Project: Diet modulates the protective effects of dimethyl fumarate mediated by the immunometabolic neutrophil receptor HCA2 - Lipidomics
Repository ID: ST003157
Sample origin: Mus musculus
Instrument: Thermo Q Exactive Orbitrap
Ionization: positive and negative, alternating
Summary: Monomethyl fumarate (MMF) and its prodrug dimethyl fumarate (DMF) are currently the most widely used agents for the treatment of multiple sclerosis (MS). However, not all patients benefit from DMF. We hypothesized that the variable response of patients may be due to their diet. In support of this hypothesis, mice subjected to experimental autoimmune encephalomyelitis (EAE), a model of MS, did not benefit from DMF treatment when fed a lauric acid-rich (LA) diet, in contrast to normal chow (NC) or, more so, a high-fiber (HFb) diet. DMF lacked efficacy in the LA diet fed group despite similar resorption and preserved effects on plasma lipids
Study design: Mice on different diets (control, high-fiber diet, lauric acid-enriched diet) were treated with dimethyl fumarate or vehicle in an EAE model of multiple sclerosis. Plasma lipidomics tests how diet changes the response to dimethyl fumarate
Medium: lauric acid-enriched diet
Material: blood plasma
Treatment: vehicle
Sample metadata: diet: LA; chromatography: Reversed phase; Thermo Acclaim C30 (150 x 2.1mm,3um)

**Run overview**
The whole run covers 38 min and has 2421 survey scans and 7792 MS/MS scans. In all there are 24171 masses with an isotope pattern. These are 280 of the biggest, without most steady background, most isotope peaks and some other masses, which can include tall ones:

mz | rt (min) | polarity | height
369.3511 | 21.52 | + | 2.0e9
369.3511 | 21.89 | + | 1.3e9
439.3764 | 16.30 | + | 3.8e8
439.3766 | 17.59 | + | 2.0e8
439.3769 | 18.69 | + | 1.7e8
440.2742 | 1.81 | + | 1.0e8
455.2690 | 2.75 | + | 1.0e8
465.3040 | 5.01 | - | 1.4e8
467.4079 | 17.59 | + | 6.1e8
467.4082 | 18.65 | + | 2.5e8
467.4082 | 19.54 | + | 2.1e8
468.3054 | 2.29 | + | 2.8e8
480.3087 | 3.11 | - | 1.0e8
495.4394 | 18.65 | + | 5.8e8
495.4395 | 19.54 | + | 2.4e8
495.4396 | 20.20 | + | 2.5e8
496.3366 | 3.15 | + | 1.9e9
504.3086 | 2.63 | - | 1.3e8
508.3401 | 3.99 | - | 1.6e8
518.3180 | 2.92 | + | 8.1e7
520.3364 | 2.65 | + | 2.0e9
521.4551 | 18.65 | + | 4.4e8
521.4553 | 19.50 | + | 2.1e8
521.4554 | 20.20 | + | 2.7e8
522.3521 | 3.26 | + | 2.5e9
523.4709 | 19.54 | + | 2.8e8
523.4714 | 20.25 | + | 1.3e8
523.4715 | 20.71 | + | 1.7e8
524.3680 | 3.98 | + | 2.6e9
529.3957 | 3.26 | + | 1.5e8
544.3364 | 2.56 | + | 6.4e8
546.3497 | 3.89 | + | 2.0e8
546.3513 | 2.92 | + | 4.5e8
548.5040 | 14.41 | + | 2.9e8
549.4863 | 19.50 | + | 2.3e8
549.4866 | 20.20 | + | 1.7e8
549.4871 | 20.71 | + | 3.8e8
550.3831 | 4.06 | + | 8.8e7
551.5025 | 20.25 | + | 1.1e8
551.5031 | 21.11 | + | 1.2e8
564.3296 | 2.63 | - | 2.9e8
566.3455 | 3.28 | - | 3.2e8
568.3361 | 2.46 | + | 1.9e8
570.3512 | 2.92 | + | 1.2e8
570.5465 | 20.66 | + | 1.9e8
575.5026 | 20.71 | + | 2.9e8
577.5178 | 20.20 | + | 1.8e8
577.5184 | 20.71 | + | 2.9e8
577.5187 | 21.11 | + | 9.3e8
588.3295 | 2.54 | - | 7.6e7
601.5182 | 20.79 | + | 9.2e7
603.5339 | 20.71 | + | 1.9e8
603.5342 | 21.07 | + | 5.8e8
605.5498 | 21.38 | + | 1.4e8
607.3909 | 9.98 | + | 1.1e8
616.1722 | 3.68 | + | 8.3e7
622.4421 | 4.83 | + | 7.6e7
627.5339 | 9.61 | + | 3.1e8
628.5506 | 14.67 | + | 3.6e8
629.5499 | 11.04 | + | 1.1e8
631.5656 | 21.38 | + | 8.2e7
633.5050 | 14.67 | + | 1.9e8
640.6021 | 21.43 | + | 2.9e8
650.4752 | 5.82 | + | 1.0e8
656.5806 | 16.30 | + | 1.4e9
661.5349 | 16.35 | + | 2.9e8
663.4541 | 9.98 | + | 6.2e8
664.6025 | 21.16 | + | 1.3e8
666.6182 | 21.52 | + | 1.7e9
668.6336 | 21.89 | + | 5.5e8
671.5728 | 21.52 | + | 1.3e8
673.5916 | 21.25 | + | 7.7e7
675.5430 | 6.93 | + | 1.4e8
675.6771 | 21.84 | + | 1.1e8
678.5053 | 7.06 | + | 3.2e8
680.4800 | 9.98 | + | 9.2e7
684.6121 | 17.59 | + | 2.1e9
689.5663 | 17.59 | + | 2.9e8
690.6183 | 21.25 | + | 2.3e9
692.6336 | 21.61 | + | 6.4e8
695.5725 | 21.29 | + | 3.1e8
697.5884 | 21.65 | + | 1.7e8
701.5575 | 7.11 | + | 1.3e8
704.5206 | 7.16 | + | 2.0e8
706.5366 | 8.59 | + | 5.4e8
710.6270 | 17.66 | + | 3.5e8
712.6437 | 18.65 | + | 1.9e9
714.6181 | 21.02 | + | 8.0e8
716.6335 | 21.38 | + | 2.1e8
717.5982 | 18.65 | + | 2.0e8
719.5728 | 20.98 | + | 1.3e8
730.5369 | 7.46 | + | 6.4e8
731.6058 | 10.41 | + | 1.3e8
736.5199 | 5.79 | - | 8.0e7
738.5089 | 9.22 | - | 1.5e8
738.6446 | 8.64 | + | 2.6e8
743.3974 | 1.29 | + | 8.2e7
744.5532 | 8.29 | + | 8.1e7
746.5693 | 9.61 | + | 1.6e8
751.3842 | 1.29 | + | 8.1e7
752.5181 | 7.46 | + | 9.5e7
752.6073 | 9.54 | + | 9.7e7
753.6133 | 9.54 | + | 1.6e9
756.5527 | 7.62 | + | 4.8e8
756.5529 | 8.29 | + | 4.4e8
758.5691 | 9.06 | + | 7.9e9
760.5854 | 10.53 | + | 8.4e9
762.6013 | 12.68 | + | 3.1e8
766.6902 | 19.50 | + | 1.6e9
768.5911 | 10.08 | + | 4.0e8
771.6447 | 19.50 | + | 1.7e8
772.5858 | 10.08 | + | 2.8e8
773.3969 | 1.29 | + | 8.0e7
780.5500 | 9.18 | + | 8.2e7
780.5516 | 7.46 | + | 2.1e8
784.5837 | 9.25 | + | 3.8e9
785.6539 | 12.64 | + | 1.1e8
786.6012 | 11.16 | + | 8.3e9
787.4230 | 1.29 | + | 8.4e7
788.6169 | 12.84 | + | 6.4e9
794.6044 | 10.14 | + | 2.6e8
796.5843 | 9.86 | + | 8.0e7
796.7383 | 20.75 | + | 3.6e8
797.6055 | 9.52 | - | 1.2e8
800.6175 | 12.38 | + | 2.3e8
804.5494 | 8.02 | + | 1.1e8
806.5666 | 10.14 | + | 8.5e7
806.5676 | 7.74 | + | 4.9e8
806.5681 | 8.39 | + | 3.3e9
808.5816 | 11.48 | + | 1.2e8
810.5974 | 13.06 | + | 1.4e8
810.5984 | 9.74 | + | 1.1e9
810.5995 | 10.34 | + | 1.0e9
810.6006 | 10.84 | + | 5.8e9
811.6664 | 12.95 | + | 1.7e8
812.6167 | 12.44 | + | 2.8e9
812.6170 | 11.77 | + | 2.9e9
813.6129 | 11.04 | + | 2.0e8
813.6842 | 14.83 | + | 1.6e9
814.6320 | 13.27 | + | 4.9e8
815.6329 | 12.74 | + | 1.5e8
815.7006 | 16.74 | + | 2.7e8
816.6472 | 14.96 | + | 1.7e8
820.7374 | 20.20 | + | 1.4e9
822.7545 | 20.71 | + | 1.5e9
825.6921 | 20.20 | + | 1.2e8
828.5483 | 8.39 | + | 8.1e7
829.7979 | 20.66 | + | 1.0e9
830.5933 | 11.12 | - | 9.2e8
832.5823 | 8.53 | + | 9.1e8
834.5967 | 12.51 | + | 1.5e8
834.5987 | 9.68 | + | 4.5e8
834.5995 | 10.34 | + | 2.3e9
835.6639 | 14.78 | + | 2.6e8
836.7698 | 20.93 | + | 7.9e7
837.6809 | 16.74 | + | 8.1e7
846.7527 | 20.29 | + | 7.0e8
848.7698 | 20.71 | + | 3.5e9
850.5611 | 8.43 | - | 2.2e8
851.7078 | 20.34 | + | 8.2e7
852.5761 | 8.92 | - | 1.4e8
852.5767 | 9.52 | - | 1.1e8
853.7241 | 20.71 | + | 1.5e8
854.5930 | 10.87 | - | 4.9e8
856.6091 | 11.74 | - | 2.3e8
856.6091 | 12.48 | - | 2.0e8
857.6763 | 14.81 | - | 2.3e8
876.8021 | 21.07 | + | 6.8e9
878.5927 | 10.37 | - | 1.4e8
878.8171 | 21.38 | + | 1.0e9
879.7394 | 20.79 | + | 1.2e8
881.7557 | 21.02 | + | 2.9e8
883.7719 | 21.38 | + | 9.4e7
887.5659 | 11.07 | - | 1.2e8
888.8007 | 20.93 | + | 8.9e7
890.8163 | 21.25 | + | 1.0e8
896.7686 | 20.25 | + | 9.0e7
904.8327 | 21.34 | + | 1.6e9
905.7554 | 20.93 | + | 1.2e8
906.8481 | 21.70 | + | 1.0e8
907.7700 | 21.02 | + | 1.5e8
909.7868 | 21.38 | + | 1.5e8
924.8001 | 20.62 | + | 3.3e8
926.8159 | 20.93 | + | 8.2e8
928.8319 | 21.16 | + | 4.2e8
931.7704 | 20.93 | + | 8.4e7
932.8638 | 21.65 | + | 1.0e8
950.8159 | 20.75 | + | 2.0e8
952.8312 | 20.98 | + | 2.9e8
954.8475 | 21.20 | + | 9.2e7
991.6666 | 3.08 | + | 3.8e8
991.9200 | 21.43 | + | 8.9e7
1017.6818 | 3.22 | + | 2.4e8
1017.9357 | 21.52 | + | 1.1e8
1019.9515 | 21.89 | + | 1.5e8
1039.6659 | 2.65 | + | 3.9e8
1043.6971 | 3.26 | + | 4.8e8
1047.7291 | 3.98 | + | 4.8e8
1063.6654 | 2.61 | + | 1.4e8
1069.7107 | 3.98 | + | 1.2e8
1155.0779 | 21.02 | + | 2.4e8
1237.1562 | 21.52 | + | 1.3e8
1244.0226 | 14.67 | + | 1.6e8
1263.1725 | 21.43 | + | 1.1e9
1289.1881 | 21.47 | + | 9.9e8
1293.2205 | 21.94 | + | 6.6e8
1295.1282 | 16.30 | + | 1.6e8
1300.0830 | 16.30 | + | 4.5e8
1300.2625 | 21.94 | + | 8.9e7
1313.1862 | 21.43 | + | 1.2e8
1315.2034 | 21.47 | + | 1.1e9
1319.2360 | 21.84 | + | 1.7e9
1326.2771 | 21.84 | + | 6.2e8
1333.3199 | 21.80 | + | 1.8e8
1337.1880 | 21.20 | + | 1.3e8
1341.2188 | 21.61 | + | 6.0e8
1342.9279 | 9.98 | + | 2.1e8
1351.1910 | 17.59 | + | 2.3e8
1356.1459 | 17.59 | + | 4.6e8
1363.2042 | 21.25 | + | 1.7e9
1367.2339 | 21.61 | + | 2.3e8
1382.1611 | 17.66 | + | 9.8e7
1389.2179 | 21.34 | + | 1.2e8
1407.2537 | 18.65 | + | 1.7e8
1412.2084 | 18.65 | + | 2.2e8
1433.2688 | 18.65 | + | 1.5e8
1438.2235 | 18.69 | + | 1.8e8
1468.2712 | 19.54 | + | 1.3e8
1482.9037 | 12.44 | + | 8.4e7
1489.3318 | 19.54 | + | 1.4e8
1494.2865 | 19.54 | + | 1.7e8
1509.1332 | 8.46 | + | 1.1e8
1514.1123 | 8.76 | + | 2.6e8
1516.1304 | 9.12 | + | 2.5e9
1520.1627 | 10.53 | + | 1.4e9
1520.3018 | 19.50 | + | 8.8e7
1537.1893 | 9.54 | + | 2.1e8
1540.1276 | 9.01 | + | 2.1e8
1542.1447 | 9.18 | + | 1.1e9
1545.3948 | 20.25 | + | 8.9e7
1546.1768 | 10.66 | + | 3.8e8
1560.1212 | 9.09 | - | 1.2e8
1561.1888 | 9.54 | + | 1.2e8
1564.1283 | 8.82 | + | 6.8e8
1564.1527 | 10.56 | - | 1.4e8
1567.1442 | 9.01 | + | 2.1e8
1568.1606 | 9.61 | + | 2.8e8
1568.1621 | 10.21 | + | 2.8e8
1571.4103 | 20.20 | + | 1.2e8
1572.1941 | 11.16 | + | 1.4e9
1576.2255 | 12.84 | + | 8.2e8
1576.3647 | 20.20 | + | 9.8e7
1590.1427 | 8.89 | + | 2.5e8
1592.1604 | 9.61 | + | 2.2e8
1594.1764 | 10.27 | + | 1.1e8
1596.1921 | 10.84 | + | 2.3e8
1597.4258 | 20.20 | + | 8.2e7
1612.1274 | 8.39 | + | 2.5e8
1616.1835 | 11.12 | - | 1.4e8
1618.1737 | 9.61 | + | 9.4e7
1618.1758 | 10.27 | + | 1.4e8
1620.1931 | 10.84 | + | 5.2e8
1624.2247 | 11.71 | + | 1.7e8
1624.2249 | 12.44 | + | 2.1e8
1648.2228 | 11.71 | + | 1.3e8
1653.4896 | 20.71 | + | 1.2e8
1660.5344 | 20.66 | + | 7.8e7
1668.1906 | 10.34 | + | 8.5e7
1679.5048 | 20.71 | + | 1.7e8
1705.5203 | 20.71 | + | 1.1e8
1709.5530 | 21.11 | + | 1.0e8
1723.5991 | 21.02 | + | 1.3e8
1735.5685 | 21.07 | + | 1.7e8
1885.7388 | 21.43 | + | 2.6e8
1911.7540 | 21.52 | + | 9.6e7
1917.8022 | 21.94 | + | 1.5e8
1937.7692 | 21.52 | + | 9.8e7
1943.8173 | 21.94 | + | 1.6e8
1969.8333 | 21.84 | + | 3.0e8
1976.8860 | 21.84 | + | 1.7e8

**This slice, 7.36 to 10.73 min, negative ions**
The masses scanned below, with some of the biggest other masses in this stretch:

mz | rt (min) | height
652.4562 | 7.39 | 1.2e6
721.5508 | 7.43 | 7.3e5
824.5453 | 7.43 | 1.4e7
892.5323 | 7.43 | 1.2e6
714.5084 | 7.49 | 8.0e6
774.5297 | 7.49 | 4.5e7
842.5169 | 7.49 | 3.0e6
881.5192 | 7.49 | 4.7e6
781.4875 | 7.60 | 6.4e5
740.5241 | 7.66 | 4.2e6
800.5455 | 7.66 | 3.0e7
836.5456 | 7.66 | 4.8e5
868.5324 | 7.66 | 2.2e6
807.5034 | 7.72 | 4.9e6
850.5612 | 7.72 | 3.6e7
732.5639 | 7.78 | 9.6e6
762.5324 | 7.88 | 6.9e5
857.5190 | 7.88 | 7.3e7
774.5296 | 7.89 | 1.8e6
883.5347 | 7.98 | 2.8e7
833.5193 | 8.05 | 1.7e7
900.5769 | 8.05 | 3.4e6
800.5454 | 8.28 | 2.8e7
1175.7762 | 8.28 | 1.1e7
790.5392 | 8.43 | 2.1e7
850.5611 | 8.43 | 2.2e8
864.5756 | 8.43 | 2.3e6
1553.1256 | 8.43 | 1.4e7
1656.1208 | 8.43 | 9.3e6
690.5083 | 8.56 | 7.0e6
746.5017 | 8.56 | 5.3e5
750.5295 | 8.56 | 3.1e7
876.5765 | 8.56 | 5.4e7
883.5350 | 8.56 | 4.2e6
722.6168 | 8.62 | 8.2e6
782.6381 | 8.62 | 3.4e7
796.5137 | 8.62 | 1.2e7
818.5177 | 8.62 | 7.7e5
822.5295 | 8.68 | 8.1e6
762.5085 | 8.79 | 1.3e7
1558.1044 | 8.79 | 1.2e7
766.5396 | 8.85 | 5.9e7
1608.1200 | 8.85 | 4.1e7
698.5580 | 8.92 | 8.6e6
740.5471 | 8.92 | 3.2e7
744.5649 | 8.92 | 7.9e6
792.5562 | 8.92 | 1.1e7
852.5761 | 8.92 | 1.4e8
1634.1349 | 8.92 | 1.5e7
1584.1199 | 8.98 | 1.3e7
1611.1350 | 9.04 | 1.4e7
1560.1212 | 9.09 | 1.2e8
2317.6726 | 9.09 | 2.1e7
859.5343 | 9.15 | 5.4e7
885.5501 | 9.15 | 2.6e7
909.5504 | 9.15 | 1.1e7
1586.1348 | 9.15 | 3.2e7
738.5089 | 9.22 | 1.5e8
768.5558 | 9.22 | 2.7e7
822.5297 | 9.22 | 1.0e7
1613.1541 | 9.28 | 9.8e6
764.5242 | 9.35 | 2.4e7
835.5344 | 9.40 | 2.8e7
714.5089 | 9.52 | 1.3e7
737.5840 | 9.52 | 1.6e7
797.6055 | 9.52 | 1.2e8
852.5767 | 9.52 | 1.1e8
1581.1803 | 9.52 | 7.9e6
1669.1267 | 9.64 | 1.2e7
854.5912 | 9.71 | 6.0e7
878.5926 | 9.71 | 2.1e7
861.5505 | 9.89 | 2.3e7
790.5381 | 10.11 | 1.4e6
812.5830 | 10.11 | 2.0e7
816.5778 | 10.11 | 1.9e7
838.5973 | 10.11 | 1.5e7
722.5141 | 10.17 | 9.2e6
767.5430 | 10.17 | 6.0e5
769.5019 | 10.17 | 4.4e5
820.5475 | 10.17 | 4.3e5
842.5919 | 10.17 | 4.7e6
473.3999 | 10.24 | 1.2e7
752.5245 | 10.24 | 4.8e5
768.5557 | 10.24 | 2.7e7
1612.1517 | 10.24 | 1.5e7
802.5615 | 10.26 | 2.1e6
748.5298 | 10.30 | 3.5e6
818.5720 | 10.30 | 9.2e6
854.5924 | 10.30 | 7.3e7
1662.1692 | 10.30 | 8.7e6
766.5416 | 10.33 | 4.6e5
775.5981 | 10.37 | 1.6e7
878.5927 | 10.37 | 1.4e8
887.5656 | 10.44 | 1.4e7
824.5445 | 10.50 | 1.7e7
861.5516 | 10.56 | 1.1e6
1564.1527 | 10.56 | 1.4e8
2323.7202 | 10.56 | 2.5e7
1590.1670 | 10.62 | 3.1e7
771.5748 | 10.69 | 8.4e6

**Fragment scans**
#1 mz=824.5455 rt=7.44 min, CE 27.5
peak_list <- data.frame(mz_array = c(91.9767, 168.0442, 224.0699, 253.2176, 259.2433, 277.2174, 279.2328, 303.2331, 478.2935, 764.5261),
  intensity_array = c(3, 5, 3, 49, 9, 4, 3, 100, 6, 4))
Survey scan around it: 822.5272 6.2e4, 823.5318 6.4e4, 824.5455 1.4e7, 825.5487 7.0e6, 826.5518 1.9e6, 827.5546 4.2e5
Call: PC 16:1_20:4, C44H78NO8P, [M+HCOO]-; phosphatidylcholine by its class-specific fragments.
Peak assignments:
168.0442 C4H11NO4P-
253.2176 C16H29O2-
259.2433 C19H31-
303.2331 C20H31O2-
478.2935 C23H45NO7P-

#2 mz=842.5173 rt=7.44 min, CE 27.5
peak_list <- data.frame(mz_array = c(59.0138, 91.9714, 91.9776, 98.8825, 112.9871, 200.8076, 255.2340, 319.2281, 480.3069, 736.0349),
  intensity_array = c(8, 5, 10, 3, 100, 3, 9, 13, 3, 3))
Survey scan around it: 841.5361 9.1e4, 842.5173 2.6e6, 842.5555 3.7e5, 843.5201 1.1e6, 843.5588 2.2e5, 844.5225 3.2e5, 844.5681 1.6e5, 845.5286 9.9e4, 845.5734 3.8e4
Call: Composition C42H78NNaO12P-; not identified further. This ion alone may not settle the call.
Peak assignments:
59.0138 C2H3O2-
255.2340 C16H31O2-

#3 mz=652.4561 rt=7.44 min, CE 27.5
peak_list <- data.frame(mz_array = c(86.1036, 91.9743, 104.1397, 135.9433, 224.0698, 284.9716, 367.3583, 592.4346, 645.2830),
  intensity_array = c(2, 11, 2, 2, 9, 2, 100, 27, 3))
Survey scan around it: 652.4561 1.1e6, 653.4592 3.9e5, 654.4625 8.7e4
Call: Level 3: LPC 24:0 | C32H66NO7P | [M+HCOO]-.
Peak assignments:
224.0698 C7H15NO5P-
367.3583 C24H47O2-
592.4346 C31H63NO7P- (C2H4O2 lost)

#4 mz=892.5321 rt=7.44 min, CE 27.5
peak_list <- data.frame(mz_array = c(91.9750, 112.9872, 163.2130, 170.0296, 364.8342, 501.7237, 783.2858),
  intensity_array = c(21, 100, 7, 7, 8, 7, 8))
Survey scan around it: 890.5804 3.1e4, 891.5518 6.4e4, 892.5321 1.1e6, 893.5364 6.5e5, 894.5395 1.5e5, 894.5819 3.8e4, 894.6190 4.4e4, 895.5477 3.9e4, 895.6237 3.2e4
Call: Appears at about the same time as scan 1, and the two masses fit one molecule, C44H78NO8P, as [M+HCOO]- there and [M+HCOO+HCOONa]- here. That would make the ion C46H80NNaO12P-.

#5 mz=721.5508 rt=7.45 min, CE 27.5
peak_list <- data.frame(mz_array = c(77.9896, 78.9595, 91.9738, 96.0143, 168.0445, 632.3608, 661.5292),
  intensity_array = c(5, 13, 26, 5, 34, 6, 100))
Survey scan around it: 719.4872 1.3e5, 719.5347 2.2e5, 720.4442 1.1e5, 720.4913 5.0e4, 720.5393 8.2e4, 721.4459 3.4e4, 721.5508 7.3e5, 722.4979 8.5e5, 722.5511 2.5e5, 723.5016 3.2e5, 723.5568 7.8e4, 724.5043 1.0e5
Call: [M+HCOO]- of SM 32:0;O2, C37H77N2O6P (rule-based lipid annotation).
Peak assignments:
78.9595 O3P-
661.5292 C36H74N2O6P- (C2H4O2 lost)

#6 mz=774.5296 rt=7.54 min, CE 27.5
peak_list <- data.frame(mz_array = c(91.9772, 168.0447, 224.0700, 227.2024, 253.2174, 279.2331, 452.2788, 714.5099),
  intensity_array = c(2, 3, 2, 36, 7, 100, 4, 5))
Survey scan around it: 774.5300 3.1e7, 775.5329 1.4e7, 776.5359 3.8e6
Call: phosphatidylcholine; PC 14:0_18:2; C40H76NO8P; [M+HCOO]-.
Peak assignments:
227.2024 C14H27O2-
253.2174 C16H29O2-
279.2331 C18H31O2-
452.2788 C21H43NO7P-
714.5099 C39H73NO8P- (C2H4O2 lost)

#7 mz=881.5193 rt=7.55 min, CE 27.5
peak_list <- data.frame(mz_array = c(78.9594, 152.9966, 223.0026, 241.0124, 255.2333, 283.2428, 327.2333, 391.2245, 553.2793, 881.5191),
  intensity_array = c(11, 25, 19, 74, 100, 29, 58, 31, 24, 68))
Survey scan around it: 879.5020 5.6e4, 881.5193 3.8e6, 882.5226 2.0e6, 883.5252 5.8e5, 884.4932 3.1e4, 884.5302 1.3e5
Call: phosphatidylinositol; PI 16:0_22:6; C47H79O13P; [M-H]-.
Peak assignments:
78.9594 O3P-
152.9966 C3H6O5P-
241.0124 C6H10O8P-
255.2333 C16H31O2-
283.2428 C21H31-
553.2793 C25H46O11P-
881.5191 precursor

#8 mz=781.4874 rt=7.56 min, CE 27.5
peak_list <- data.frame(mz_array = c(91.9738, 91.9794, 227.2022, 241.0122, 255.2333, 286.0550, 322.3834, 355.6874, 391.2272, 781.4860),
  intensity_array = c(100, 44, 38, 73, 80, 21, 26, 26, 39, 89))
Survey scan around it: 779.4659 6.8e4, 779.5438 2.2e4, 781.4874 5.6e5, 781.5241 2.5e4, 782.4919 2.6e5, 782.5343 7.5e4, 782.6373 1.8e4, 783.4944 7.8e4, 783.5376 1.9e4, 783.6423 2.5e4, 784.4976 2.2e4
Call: [M-H]- of PI 14:0_16:0, C39H75O13P (rule-based lipid annotation).
Peak assignments:
227.2022 C14H27O2-
241.0122 C6H10O8P-
255.2333 C16H31O2-
781.4860 precursor

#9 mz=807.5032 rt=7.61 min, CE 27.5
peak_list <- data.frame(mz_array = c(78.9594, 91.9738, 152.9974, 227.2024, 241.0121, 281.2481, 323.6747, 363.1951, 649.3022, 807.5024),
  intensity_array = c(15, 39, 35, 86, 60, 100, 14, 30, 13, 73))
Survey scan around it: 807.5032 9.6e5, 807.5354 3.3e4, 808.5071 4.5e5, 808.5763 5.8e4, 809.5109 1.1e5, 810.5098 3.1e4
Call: Lipid: PI 14:0_18:1 (C41H77O13P, [M-H]-). Chain lengths come from the fragments; sn-positions and double-bond positions are open.
Peak assignments:
78.9594 O3P-
152.9974 C3H6O5P-
227.2024 C14H27O2-
241.0121 C6H10O8P-
281.2481 C18H33O2-
807.5024 precursor

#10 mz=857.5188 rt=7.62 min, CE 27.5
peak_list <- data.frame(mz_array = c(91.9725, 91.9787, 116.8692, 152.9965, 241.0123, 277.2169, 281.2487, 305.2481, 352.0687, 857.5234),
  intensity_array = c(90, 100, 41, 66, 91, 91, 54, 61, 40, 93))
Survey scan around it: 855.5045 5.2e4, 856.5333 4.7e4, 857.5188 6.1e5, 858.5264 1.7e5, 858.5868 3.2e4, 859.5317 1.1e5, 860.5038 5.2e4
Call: The fragments point to phosphatidylinositol: PI 18:1_18:3, C45H79O13P, [M-H]-.
Peak assignments:
152.9965 C3H6O5P-
241.0123 C6H10O8P-
277.2169 C18H29O2-
281.2487 C18H33O2-
305.2481 C20H33O2-
857.5234 precursor

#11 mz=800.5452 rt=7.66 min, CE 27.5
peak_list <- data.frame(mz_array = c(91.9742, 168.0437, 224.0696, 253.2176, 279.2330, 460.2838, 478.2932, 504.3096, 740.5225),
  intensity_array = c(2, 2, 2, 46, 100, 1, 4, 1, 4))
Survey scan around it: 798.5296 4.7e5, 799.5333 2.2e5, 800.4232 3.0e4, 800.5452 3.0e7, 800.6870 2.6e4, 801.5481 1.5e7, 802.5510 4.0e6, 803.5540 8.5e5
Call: [M+HCOO]- of PC 16:1_18:2, C42H78NO8P (rule-based lipid annotation). Chain lengths come from the fragments; sn-positions and double-bond positions are open.
Peak assignments:
253.2176 C16H29O2-
279.2330 C18H31O2-
478.2932 C23H45NO7P-
740.5225 C41H75NO8P- (C2H4O2 lost)

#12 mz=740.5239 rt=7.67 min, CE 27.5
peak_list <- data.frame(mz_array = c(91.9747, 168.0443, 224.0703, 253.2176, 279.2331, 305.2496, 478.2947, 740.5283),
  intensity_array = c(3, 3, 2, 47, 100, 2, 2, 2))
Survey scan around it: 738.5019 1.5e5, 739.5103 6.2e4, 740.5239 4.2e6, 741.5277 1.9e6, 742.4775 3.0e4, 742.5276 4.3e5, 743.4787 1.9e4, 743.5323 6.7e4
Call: Likely formula C41H76NO8P ([M-H]-, ion C41H75NO8P-).
Peak assignments:
253.2176 C16H29O2-
279.2331 C18H31O2-
740.5283 precursor

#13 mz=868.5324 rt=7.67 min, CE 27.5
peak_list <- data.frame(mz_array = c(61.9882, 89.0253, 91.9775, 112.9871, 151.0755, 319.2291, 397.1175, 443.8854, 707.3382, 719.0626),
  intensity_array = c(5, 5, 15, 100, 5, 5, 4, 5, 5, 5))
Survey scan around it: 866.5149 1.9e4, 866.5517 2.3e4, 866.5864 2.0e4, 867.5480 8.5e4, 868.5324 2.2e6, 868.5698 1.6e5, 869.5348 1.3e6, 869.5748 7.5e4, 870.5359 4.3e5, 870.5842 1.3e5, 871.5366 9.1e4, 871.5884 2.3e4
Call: Elutes with scan 11, and together they fit one molecule, C42H78NO8P, as [M+HCOO]- there and [M+HCOO+HCOONa]- here. The ion is then C44H80NNaO12P-.
Peak assignments:
89.0253 C3H5O3-

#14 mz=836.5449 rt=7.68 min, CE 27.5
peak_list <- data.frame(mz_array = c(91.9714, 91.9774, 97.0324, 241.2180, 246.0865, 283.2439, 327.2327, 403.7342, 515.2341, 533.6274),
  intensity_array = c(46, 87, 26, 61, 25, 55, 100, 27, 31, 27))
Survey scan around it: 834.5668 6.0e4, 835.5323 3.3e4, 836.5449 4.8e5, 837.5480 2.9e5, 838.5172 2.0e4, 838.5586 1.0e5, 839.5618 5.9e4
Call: Comes out with scan 11, and the two masses fit one molecule, C42H78NO8P, as [M+HCOO]- there and [M-H+CH3COONa]- here. Without that clue: Composition C46H79NO10P-; not identified further.
Peak assignments:
241.2180 C15H29O2-
283.2439 C21H31-

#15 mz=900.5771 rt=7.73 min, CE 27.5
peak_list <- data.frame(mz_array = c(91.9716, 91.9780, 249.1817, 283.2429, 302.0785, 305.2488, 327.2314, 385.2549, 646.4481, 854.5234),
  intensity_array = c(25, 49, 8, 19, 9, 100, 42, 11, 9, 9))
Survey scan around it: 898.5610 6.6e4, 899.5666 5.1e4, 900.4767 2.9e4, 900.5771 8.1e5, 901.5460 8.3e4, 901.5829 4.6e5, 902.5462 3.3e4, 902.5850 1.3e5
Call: Composition C51H83NO10P-; not identified further.
Peak assignments:
283.2429 C21H31-
305.2488 C20H33O2-

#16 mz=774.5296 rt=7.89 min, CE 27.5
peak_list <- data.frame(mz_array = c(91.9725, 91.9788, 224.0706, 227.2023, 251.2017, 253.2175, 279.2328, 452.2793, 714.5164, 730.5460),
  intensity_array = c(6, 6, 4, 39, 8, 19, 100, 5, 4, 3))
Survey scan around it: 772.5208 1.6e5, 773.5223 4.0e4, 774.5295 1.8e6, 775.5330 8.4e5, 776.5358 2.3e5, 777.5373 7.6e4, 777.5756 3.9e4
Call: [M+HCOO]- of PC 32:2, C40H76NO8P (rule-based lipid annotation). Sum composition; the individual chains are not resolved.
Peak assignments:
227.2023 C14H27O2-
251.2017 C16H27O2-
253.2175 C16H29O2-
279.2328 C18H31O2-
452.2793 C21H43NO7P-

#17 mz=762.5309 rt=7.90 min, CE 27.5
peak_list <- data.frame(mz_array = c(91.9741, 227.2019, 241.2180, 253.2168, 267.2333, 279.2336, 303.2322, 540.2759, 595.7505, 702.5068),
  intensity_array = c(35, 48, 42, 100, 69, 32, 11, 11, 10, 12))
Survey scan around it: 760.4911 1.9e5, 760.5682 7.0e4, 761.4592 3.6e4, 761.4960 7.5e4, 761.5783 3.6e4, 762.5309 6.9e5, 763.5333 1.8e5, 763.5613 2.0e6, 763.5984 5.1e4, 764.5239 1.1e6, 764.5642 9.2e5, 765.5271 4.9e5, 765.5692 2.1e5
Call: Fragments are those of a phosphatidylcholine. Mass fits PC 31:1, C39H76NO8P, as [M+HCOO]-. Sum composition; the individual chains are not resolved.
Peak assignments:
227.2019 C14H27O2-
241.2180 C15H29O2-
253.2168 C16H29O2-
267.2333 C17H31O2-
279.2336 C18H31O2-
303.2322 C20H31O2-
702.5068 C38H73NO8P- (C2H4O2 lost)

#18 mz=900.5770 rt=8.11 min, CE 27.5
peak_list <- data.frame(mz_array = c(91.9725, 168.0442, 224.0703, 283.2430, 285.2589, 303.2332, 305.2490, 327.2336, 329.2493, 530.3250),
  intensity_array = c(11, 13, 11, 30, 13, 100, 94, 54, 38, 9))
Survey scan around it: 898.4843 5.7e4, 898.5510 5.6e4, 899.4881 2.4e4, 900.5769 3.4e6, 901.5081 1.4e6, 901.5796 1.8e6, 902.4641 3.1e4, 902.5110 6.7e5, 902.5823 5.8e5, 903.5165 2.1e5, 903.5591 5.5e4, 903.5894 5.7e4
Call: Level 3: PC 42:9 | C50H82NO8P | [M+HCOO]-. Only the total of carbons and double bonds is known.
Peak assignments:
168.0442 C4H11NO4P-
224.0703 C7H15NO5P-
283.2430 C21H31-
285.2589 C21H33-
303.2332 C20H31O2-
305.2490 C20H33O2-
329.2493 C22H33O2-

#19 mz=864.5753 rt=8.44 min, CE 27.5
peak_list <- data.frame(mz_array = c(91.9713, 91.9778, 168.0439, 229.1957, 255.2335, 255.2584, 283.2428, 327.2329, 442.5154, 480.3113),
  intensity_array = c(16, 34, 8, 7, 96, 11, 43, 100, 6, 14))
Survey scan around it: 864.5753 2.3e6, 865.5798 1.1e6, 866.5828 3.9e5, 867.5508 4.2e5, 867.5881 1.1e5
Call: Composition C48H83NO10P-; not identified further. Class: Glycerophospholipids.
Peak assignments:
168.0439 C4H11NO4P-
229.1957 C17H25-
255.2335 C16H31O2-
283.2428 C21H31-

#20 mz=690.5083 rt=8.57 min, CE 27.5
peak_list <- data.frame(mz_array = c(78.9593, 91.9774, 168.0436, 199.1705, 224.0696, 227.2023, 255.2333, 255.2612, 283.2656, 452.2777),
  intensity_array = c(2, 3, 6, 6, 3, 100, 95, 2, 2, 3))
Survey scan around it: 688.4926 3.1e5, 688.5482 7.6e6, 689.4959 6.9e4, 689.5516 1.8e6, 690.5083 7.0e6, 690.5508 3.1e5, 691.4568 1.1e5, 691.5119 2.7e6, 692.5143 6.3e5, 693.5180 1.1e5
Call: Composition C37H73NO8P-; not identified further.
Peak assignments:
168.0436 C4H11NO4P-
199.1705 C12H23O2-
227.2023 C14H27O2-
255.2333 C16H31O2-

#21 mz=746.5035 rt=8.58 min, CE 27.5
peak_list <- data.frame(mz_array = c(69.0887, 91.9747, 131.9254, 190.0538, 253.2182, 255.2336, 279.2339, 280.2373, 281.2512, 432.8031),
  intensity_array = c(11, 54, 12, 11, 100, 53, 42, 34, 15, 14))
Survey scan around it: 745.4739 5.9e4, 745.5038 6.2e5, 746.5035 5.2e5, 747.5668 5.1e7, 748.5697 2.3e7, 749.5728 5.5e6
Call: Best ion formula, uncertain: C40H74O10P-.

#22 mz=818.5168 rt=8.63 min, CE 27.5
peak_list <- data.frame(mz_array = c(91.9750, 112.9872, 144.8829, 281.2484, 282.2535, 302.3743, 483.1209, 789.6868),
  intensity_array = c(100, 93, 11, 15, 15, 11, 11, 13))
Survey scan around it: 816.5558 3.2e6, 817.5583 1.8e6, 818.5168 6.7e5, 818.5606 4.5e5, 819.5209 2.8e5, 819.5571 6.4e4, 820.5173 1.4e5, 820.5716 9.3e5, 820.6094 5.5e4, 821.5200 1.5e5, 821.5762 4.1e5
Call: Best ion formula, uncertain: C40H78NNaO12P-. This ion alone may not settle the call.

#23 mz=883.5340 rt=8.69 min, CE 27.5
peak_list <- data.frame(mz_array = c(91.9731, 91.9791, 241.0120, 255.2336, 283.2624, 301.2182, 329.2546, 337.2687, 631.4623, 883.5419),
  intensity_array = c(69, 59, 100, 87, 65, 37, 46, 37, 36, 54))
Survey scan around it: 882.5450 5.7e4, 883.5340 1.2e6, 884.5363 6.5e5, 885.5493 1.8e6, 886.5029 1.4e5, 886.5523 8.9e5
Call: PI 18:0_20:5, C47H81O13P, [M-H]-; phosphatidylinositol by its class-specific fragments. Double-bond positions are not determined.
Peak assignments:
241.0120 C6H10O8P-
255.2336 C16H31O2-
301.2182 C20H29O2-
883.5419 precursor

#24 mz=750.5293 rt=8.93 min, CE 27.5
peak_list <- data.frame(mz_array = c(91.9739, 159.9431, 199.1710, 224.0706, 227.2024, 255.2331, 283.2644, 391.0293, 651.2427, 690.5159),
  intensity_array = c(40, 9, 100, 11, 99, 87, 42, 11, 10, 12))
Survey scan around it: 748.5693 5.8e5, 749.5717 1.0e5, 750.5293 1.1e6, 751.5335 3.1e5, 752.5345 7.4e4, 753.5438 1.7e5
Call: Fragments are those of a phosphatidylcholine. Mass fits PC 30:0, C38H76NO8P, as [M+HCOO]-.
Peak assignments:
199.1710 C12H23O2-
227.2024 C14H27O2-
255.2331 C16H31O2-
283.2644 C18H35O2-

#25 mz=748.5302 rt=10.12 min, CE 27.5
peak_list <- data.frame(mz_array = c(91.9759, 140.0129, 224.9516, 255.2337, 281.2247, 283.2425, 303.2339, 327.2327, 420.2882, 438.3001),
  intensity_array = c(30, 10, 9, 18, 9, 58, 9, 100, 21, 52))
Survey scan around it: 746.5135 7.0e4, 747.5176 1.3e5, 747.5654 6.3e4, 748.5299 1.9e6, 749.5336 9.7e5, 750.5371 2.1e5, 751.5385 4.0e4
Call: Composition C43H75NO7P-; not identified further.
Peak assignments:
140.0129 C2H7NO4P-
255.2337 C16H31O2-
281.2247 C14H34O3P-
283.2425 C21H31-
303.2339 C20H31O2-
420.2882 C21H43NO5P-

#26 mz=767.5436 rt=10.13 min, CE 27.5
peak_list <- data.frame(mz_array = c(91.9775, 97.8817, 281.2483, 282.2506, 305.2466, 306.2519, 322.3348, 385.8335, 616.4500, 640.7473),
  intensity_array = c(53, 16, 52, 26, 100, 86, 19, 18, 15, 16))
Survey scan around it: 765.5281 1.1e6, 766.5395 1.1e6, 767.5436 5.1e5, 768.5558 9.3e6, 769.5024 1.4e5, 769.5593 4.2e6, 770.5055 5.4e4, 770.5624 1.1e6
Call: Best ion formula, uncertain: C43H77NO8P-. The selected precursor is its M+1 isotope peak.

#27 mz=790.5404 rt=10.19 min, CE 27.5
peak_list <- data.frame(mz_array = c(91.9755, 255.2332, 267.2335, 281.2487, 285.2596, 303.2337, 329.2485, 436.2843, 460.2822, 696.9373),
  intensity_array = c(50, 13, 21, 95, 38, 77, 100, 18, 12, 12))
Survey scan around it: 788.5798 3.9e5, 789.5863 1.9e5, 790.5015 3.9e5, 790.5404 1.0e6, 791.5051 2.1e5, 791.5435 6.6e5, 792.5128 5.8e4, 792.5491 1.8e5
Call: Likely formula C45H78NO8P ([M-H]-, ion C45H77NO8P-).
Peak assignments:
255.2332 C16H31O2-
267.2335 C17H31O2-
281.2487 C18H33O2-
285.2596 C21H33-
303.2337 C20H31O2-
329.2485 C22H33O2-
460.2822 C23H43NO6P-

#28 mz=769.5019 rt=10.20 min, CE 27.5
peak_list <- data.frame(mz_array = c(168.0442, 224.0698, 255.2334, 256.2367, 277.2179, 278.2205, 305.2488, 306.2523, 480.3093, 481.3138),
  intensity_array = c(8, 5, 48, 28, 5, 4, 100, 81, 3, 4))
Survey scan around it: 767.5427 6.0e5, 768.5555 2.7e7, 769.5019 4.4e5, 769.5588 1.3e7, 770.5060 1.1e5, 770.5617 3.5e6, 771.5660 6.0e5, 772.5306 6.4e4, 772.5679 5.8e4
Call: Likely formula C42H75O10P ([M-H]-, ion C42H74O10P-). Class: Glycerophospholipids.
Peak assignments:
255.2334 C16H31O2-
277.2179 C18H29O2-
305.2488 C20H33O2-

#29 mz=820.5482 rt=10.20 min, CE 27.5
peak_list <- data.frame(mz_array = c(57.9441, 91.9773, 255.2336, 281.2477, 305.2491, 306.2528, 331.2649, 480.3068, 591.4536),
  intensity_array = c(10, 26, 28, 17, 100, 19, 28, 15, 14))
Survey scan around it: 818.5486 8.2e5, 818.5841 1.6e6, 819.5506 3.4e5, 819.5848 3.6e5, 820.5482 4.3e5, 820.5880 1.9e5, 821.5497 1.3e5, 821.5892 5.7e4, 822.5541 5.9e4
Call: Best ion formula, uncertain: C46H79NO9P-.
Peak assignments:
255.2336 C16H31O2-
281.2477 C18H33O2-
305.2491 C20H33O2-
331.2649 C22H35O2-
480.3068 C23H47NO7P-

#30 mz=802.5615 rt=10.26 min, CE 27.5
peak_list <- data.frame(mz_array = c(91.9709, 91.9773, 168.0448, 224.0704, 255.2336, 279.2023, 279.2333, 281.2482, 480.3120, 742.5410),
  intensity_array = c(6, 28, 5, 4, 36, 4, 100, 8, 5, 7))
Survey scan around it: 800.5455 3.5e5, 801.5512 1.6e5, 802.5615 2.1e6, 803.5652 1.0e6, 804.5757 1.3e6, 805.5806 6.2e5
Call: phosphatidylcholine; PC 16:0_18:2; C42H80NO8P; [M+HCOO]-.
Peak assignments:
255.2336 C16H31O2-
279.2333 C18H31O2-
281.2482 C18H33O2-
480.3120 C23H47NO7P-
742.5410 C41H77NO8P- (C2H4O2 lost)

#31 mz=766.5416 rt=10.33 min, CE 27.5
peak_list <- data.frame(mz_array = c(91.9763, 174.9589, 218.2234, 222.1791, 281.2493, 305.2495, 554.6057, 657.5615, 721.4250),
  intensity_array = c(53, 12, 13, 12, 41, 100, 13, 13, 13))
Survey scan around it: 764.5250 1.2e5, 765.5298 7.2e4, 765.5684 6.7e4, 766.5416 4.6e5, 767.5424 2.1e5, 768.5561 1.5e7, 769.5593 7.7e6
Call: A weak lead: PE 38:4, C43H78NO8P, [M-H]-.
Peak assignments:
281.2493 C18H33O2-
305.2495 C20H33O2-

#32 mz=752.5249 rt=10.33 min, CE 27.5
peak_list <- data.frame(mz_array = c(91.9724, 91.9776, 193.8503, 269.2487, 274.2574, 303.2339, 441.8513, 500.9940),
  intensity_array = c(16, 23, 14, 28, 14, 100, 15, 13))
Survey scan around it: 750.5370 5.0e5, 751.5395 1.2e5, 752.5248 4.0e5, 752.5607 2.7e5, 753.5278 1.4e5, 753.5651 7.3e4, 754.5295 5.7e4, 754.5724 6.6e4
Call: Likely formula C42H76NO8P ([M-H]-, ion C42H75NO8P-). Class: Glycerophospholipids.
Peak assignments:
269.2487 C17H33O2-
274.2574 C19H32N-
303.2339 C20H31O2-

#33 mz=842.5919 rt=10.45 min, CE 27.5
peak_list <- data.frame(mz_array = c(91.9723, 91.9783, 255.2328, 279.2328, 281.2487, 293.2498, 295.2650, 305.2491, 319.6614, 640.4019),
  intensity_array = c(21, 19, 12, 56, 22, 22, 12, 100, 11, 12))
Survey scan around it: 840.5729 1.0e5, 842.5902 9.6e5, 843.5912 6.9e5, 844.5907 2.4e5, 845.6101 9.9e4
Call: Composition C46H85NO10P-; not identified further.
Peak assignments:
255.2328 C16H31O2-
279.2328 C18H31O2-
281.2487 C18H33O2-
293.2498 C19H33O2-
295.2650 C19H35O2-
305.2491 C20H33O2-
640.4019 C34H59NO8P-

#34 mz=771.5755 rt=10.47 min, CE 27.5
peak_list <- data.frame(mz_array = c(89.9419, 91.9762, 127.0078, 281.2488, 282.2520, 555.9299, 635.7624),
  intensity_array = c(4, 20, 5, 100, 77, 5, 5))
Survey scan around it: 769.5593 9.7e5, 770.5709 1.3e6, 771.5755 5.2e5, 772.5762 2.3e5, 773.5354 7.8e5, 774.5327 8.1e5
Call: Probably PE 38:2, C43H82NO8P, as [M-H]-. The selected precursor is its M+1 isotope peak.

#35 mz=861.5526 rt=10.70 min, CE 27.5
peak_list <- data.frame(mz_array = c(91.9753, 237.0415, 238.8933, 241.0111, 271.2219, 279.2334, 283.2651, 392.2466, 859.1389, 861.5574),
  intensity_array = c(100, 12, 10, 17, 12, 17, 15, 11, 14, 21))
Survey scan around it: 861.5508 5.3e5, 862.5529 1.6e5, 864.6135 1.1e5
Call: Likely formula C45H83O13P ([M-H]-, ion C45H82O13P-).
Peak assignments:
237.0415 C11H9O6-
241.0111 C6H10O8P-
279.2334 C18H31O2-
283.2651 C18H35O2-
861.5574 precursor

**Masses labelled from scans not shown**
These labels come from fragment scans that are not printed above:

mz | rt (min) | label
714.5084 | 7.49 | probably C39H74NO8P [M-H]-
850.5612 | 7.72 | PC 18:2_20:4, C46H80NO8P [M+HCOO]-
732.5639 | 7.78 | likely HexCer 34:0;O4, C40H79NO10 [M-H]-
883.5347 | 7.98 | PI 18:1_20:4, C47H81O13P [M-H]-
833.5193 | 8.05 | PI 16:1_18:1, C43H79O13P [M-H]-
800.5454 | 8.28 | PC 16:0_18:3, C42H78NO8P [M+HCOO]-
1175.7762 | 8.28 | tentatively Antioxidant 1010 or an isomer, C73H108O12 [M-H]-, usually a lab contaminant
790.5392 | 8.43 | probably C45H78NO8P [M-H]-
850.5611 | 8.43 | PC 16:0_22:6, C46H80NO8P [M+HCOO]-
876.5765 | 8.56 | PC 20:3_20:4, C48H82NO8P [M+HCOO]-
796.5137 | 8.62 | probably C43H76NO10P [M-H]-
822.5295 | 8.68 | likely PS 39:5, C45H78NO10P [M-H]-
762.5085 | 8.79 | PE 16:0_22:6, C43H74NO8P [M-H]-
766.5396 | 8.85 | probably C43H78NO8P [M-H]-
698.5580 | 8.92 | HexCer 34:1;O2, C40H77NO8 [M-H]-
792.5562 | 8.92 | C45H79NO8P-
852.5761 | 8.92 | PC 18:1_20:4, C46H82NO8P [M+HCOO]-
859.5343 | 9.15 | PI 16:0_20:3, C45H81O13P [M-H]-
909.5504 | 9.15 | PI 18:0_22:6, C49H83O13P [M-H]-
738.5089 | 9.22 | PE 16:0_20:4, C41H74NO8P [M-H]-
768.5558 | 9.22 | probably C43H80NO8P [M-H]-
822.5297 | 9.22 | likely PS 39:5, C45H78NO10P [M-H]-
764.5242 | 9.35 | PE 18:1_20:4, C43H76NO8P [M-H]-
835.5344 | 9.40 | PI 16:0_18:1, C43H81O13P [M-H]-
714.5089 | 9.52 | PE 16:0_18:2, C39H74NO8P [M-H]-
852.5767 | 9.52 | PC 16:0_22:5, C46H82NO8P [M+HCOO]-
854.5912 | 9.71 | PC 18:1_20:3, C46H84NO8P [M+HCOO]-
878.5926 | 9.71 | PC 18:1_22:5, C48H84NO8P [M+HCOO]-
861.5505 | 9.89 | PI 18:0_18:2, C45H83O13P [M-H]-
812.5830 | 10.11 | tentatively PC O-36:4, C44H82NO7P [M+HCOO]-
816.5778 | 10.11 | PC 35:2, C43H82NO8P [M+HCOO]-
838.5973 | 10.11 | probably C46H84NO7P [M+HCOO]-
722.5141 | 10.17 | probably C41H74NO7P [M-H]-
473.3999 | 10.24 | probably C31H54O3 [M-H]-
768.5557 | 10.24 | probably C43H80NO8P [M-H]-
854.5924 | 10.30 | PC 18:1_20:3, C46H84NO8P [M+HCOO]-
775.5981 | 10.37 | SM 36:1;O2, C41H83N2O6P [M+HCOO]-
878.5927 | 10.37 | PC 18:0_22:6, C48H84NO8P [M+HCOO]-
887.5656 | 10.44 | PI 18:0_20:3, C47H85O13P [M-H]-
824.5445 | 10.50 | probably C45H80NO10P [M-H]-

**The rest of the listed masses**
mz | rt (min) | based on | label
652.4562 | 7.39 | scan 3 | LPC 24:0, C32H66NO7P [M+HCOO]-
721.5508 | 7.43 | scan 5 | SM 32:0;O2, C37H77N2O6P [M+HCOO]-
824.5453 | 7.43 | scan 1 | PC 16:1_20:4, C44H78NO8P [M+HCOO]-
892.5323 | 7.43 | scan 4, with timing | probably [M+HCOO+HCOONa]- of the molecule that gives 824.5453 (PC 16:1_20:4)
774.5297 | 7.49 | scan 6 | PC 14:0_18:2, C40H76NO8P [M+HCOO]-
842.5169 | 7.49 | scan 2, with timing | probably [M+HCOO+HCOONa]- of the molecule that gives 774.5297 (PC 14:0_18:2)
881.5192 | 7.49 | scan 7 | PI 16:0_22:6, C47H79O13P [M-H]-
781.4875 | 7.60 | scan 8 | PI 14:0_16:0, C39H75O13P [M-H]-
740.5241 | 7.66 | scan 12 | probably C41H76NO8P [M-H]-
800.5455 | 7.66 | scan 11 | PC 16:1_18:2, C42H78NO8P [M+HCOO]-
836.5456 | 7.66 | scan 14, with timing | C46H79NO10P-, though it may just be [M-H+CH3COONa]- of the molecule that gives 800.5455 (PC 16:1_18:2)
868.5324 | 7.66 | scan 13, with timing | probably [M+HCOO+HCOONa]- of the molecule that gives 800.5455 (PC 16:1_18:2)
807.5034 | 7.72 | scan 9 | PI 14:0_18:1, C41H77O13P [M-H]-
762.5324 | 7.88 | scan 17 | PC 31:1, C39H76NO8P [M+HCOO]-
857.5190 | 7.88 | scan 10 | PI 18:1_18:3, C45H79O13P [M-H]-
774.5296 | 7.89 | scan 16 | PC 32:2, C40H76NO8P [M+HCOO]-
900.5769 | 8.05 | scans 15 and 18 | PC 42:9, C50H82NO8P [M+HCOO]-
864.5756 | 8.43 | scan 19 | C48H83NO10P-
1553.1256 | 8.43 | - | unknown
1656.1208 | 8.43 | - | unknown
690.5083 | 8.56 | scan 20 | C37H73NO8P-
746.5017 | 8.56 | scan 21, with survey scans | probably an isotope peak of 745.5039
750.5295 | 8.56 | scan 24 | PC 30:0, C38H76NO8P [M+HCOO]-
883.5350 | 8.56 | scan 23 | PI 18:0_20:5, C47H81O13P [M-H]-
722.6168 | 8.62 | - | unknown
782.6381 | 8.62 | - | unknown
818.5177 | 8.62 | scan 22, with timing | probably [M+HCOO+HCOONa]- of the molecule that gives 750.5295 (PC 30:0)
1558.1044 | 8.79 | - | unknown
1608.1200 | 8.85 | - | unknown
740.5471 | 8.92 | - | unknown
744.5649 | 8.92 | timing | probably [M+HCOO]- of the molecule that gives 698.5580 (HexCer 34:1;O2)
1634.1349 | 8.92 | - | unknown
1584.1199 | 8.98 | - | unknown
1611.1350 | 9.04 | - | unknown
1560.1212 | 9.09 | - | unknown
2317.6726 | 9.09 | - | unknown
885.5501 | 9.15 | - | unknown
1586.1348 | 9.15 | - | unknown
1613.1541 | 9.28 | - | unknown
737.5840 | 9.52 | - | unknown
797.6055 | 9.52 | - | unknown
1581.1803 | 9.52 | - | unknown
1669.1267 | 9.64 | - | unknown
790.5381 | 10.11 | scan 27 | probably C45H78NO8P [M-H]-
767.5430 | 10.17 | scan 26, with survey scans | probably an isotope peak of 766.5376
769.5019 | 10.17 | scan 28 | probably C42H75O10P [M-H]-
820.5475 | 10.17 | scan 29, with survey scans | probably an isotope peak of 818.5486, and not the ion that its scan alone suggests
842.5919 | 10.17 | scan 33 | C46H85NO10P-
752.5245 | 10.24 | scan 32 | probably C42H76NO8P [M-H]-
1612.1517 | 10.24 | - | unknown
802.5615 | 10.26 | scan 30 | PC 16:0_18:2, C42H80NO8P [M+HCOO]-
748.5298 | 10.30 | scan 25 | C43H75NO7P-
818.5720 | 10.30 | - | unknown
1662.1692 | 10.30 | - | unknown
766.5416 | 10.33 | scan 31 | tentatively PE 38:4, C43H78NO8P [M-H]-
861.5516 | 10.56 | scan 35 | probably C45H83O13P [M-H]-
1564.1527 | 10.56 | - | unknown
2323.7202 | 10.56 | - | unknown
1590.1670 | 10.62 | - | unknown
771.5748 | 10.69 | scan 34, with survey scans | probably an isotope peak of 770.5715

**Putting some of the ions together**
- At 7.43 min, 2 masses probably come from one molecule, PC 16:1_20:4 (C44H78NO8P): 824.5453 [M+HCOO]- and 892.5323 [M+HCOO+HCOONa]-.
- At 7.49 min, 2 masses probably come from one molecule, PC 14:0_18:2 (C40H76NO8P): 774.5297 [M+HCOO]- and 842.5169 [M+HCOO+HCOONa]-.
- At 7.66 min, 2 masses probably come from one molecule, PC 16:1_18:2 (C42H78NO8P): 800.5455 [M+HCOO]- and 868.5324 [M+HCOO+HCOONa]-.
- At 8.56 min, 2 masses probably come from one molecule, PC 30:0 (C38H76NO8P): 750.5295 [M+HCOO]- and 818.5177 [M+HCOO+HCOONa]-.
- At 8.92 min, 2 masses probably come from one molecule, HexCer 34:1;O2 (C40H77NO8): 698.5580 [M-H]- and 744.5649 [M+HCOO]-.